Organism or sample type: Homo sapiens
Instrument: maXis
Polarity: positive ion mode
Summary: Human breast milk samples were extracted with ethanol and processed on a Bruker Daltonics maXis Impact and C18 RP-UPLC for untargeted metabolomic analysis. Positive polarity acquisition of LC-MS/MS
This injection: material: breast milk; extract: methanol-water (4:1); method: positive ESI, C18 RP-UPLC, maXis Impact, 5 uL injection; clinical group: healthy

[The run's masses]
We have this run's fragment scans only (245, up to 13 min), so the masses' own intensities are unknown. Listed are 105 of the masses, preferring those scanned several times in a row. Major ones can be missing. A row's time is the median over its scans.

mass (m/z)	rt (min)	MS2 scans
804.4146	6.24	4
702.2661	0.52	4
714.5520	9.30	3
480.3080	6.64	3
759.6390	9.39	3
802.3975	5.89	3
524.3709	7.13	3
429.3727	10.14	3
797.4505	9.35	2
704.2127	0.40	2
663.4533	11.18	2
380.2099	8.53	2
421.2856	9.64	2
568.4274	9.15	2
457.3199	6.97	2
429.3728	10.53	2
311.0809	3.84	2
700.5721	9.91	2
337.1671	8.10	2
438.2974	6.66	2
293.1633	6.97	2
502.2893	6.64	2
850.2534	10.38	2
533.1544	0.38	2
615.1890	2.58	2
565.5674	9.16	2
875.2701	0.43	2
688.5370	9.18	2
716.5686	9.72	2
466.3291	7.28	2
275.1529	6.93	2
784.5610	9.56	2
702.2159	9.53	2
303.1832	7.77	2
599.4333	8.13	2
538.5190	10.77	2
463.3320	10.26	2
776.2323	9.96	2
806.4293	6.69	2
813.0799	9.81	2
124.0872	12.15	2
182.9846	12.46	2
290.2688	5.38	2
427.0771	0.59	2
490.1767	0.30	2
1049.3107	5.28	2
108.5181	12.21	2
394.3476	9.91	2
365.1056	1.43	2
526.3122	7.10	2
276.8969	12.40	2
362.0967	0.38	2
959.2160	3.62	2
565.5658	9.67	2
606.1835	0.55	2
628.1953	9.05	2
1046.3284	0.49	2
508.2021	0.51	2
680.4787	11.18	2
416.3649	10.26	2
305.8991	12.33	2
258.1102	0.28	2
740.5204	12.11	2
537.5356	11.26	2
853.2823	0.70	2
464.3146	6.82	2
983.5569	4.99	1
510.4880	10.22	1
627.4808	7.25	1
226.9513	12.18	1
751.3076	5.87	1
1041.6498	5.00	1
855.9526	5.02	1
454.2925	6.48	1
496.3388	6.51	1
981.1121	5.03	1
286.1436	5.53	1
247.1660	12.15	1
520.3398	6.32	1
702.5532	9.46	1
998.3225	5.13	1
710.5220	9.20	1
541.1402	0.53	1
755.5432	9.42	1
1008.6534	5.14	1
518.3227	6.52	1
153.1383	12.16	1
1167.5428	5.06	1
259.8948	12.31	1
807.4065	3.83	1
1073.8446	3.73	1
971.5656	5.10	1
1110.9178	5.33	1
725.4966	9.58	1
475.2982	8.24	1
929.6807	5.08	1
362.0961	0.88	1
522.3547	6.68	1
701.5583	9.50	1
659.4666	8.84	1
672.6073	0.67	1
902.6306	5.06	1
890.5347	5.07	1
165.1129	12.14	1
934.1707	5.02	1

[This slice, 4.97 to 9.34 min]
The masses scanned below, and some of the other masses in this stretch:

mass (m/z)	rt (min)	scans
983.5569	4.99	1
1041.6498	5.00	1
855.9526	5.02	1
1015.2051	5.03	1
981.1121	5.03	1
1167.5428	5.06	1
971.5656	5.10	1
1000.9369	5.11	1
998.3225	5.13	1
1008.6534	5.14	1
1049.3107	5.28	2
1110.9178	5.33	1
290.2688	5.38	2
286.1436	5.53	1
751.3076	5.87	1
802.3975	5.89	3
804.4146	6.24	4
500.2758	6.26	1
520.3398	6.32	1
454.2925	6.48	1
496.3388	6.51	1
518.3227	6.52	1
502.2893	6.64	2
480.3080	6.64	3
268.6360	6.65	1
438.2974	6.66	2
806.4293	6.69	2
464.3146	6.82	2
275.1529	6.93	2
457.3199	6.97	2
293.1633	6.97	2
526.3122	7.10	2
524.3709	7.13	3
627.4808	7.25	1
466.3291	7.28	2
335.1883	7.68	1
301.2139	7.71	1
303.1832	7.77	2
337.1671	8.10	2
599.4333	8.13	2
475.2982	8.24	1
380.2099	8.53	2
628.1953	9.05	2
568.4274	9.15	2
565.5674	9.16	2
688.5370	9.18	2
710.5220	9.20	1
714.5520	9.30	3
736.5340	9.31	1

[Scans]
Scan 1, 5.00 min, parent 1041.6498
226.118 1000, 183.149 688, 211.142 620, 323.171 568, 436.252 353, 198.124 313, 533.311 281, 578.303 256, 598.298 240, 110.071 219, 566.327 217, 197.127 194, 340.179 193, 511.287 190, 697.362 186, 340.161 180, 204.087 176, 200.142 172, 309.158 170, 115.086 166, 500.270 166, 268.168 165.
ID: Fragments with one fitting formula: 115.086 C5H11N2O+, 110.071 C5H8N3+. Possible markers: 110.071 (histidine immonium). No formula scored well. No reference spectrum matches.

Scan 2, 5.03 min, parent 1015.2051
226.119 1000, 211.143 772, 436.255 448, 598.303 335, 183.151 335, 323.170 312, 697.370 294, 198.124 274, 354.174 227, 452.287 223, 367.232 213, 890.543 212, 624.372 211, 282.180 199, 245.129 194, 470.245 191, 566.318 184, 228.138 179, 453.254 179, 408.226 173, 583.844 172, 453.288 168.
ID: No formula scored well. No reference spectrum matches.

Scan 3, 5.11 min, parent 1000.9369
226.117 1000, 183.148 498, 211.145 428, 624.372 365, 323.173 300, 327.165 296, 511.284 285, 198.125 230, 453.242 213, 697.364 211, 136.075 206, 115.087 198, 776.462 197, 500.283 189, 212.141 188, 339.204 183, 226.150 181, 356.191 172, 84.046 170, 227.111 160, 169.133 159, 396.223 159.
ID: Fragments with one fitting formula: 115.087 C5H11N2O+. No formula scored well. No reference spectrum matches.

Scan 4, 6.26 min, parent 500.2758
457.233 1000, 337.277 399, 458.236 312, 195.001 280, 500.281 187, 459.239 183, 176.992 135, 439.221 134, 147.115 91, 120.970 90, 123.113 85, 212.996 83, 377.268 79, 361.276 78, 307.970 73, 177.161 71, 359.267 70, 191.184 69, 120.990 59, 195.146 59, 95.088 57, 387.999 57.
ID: Probably LPE 18:2, C23H44NO7P, as [M+Na]+.
Assigned peaks: 120.990: C4H2NaO3+ | 176.992: C3H7NaO5P+ | 337.277: C21H37O3+ | 377.268: C21H38NaO4+ | 457.233: C21H39NaO7P+ (loss of C2H5N) | 500.281: C23H44NNaO7P+ (precursor)

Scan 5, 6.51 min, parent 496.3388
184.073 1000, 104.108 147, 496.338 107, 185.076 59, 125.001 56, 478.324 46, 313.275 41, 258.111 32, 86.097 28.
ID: Fragments are those of a lysophosphatidylcholine. Mass fits LPC 16:0, C24H50NO7P, as [M+H]+.
Assigned peaks: 104.108: C5H14NO+ | 125.001: C2H6O4P+ | 184.073: C5H15NO4P+ | 313.275: C19H37O3+ | 496.338: C24H51NO7P+ (precursor)

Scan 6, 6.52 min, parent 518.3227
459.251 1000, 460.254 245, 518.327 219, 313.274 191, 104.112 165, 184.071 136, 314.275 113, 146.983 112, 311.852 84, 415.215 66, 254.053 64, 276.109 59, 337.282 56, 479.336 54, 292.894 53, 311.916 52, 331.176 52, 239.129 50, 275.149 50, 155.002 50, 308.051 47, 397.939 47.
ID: Comes out with scan 5, and the two masses fit one molecule, C24H50NO7P, as [M+H]+ there and [M+Na]+ here. Probably LPC 16:0, C24H50NO7P, as [M+Na]+.
Assigned peaks: 146.983: C2H5NaO4P+ | 239.129: C13H19O4+ | 313.274: C19H37O3+ | 459.251: C21H41NaO7P+ (loss of C3H9N) | 518.327: C24H50NNaO7P+ (precursor)

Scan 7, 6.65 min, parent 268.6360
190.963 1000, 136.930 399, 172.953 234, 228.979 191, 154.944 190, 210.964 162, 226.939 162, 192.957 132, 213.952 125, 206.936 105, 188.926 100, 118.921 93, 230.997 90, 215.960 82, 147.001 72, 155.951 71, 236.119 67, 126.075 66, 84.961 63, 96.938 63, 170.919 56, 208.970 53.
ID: Likely inorganic or metal-containing ion.

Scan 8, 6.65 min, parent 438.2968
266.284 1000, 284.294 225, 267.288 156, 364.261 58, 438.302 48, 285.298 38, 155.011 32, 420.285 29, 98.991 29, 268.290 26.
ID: Probably LPE O-16:1, C21H44NO6P, as [M+H]+. This scan alone may not settle the call.
Assigned peaks: 266.284: C18H36N+ | 438.302: C21H45NO6P+ (precursor)

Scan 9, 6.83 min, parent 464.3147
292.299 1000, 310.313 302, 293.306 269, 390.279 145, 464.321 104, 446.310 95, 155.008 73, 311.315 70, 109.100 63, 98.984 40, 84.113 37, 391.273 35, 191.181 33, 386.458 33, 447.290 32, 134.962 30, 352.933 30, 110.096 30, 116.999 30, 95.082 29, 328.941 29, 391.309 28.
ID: Ion formula C23H47NO6P+; adduct and structure open. This scan alone may not settle the call.

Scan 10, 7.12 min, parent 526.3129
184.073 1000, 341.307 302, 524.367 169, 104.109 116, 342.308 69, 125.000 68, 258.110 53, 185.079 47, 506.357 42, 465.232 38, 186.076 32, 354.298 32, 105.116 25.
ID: Tentative composition C24H49NO9P+. Class: Glycerophospholipids.
Assigned peaks: 125.000: C2H6O4P+ | 258.110: C8H21NO6P+ | 341.307: C21H41O3+

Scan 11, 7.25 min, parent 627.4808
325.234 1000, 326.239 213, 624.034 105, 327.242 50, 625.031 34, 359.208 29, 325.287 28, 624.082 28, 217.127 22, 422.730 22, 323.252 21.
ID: Tentative composition C34H68NaO8+. This scan alone may not settle the call.

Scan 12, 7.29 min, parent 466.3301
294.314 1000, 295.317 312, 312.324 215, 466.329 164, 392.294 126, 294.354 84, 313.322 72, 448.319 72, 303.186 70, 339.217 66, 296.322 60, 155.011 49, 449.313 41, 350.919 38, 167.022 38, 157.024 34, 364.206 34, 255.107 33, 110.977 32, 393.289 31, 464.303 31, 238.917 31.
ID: Ion formula C23H49NO6P+; adduct and structure open. This scan alone may not settle the call.

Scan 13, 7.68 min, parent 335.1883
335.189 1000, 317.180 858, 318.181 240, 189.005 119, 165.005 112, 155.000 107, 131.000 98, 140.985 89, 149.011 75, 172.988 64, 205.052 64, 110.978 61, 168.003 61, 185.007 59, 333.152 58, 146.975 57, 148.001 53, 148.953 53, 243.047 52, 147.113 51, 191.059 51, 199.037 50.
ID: Tentative composition C19H28ClN2O+.
Assigned peaks: 131.000: C4H4ClN2O+ | 317.180: C19H26ClN2+ (loss of H2O)
Ranked candidates for C19H27ClN2O [M+H]+: 1-(6-chloroquinolin-8-yl)-2-(dibutylamino)ethanol, CCCCN(CCCC)CC(O)c1cc(Cl)cc2cccnc12 (15%) | not listed (85%)

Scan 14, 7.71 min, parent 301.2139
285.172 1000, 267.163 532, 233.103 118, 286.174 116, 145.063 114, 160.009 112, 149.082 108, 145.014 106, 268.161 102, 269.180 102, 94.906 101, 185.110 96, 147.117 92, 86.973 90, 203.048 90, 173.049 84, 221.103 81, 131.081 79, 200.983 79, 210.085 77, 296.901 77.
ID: Tentative composition C18H30NaO2+. This scan alone may not settle the call. Some main peaks are unassigned, so the spectrum may be mixed.

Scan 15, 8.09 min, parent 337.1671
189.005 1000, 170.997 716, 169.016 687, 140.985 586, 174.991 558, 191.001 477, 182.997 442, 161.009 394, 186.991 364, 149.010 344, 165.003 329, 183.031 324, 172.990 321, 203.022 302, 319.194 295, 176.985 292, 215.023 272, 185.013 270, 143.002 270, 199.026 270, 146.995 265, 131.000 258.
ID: Likely metal adduct ion.

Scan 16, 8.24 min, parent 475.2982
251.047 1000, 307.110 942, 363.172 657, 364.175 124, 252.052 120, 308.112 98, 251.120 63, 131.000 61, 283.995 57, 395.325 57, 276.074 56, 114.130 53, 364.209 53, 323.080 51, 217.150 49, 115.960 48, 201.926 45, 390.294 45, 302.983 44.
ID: Ion C28H44O4P+, likely [M+H]+ of C28H43O4P; structure open. Class: Organic phosphoric acids and derivatives.
Assigned peaks: 251.047: C12H12O4P+ | 307.110: C16H20O4P+ | 363.172: C20H28O4P+

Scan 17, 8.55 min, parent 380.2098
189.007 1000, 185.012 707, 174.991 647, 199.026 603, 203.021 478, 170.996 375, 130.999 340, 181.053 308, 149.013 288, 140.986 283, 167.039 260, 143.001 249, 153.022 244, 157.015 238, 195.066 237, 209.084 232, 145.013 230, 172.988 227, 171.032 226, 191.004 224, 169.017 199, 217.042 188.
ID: Likely metal adduct ion.

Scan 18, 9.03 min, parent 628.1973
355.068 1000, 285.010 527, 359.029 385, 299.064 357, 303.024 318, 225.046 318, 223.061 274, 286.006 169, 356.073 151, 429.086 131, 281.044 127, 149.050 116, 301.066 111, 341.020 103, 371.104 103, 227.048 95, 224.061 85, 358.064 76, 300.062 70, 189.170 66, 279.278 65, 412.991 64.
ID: Likely siloxane background ion.

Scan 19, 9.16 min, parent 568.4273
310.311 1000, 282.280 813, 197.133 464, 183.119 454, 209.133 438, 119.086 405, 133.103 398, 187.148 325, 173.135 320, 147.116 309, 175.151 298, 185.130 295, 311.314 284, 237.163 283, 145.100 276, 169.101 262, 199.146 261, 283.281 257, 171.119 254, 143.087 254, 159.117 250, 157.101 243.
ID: Fragments with one fitting formula: 157.101 C12H13+, 119.086 C9H11+. No formula scored well. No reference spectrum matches.

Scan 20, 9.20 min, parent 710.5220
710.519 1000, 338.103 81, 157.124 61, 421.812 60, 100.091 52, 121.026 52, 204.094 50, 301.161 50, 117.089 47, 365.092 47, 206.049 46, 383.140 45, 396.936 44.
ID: Tentative composition C38H73NNaO9+. Another ion of the same compound would help confirm this.

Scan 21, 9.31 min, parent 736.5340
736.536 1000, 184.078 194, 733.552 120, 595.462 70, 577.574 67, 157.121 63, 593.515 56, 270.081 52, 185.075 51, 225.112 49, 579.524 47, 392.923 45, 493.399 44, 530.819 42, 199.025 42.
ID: Ion formula C40H75NNaO9+; adduct and structure open. Another ion of the same compound would help confirm this.

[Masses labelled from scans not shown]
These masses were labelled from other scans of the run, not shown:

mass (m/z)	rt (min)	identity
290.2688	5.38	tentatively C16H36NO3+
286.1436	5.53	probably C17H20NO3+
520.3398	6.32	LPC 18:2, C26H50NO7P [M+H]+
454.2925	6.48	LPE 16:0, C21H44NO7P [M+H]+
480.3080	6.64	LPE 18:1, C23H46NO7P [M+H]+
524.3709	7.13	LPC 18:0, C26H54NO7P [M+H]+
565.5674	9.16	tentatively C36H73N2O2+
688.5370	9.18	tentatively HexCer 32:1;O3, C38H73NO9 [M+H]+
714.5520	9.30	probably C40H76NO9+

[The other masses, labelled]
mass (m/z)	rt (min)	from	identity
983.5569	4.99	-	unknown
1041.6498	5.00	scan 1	unknown
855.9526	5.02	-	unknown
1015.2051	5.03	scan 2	unknown
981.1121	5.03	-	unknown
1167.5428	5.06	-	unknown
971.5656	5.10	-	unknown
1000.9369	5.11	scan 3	unknown
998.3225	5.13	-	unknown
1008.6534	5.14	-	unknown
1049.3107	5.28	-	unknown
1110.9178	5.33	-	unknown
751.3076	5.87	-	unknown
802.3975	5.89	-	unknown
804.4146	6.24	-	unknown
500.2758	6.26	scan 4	likely LPE 18:2, C23H44NO7P [M+Na]+
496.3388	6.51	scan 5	LPC 16:0, C24H50NO7P [M+H]+
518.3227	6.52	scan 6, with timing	probably [M+Na]+ of the molecule that gives 496.3388 (LPC 16:0)
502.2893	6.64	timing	probably [M+Na]+ of the molecule that gives 480.3080 (LPE 18:1)
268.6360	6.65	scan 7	probably an inorganic or metal-containing ion
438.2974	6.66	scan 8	likely LPE O-16:1, C21H44NO6P [M+H]+
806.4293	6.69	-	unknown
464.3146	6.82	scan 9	probably C23H47NO6P+
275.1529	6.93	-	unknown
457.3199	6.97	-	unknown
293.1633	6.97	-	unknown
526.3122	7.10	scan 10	tentatively C24H49NO9P+
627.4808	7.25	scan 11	tentatively C34H68NaO8+
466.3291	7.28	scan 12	probably C23H49NO6P+
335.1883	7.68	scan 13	tentatively C19H28ClN2O+
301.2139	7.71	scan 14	tentatively C18H30NaO2+ (the spectrum may be mixed)
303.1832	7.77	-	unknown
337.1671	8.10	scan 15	probably a metal adduct ion
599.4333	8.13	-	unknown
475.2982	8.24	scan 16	probably C28H43O4P [M+H]+
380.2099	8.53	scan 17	probably a metal adduct ion
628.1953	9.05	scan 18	probably a siloxane background ion
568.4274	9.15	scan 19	unknown
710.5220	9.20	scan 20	tentatively C38H73NNaO9+
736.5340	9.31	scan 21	probably C40H75NNaO9+

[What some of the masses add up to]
- At 6.51 min, 2 masses probably come from one molecule, LPC 16:0 (C24H50NO7P): 496.3388 [M+H]+ and 518.3227 [M+Na]+.
- At 6.64 min, 2 masses probably come from one molecule, LPE 18:1 (C23H46NO7P): 480.3080 [M+H]+ and 502.2893 [M+Na]+.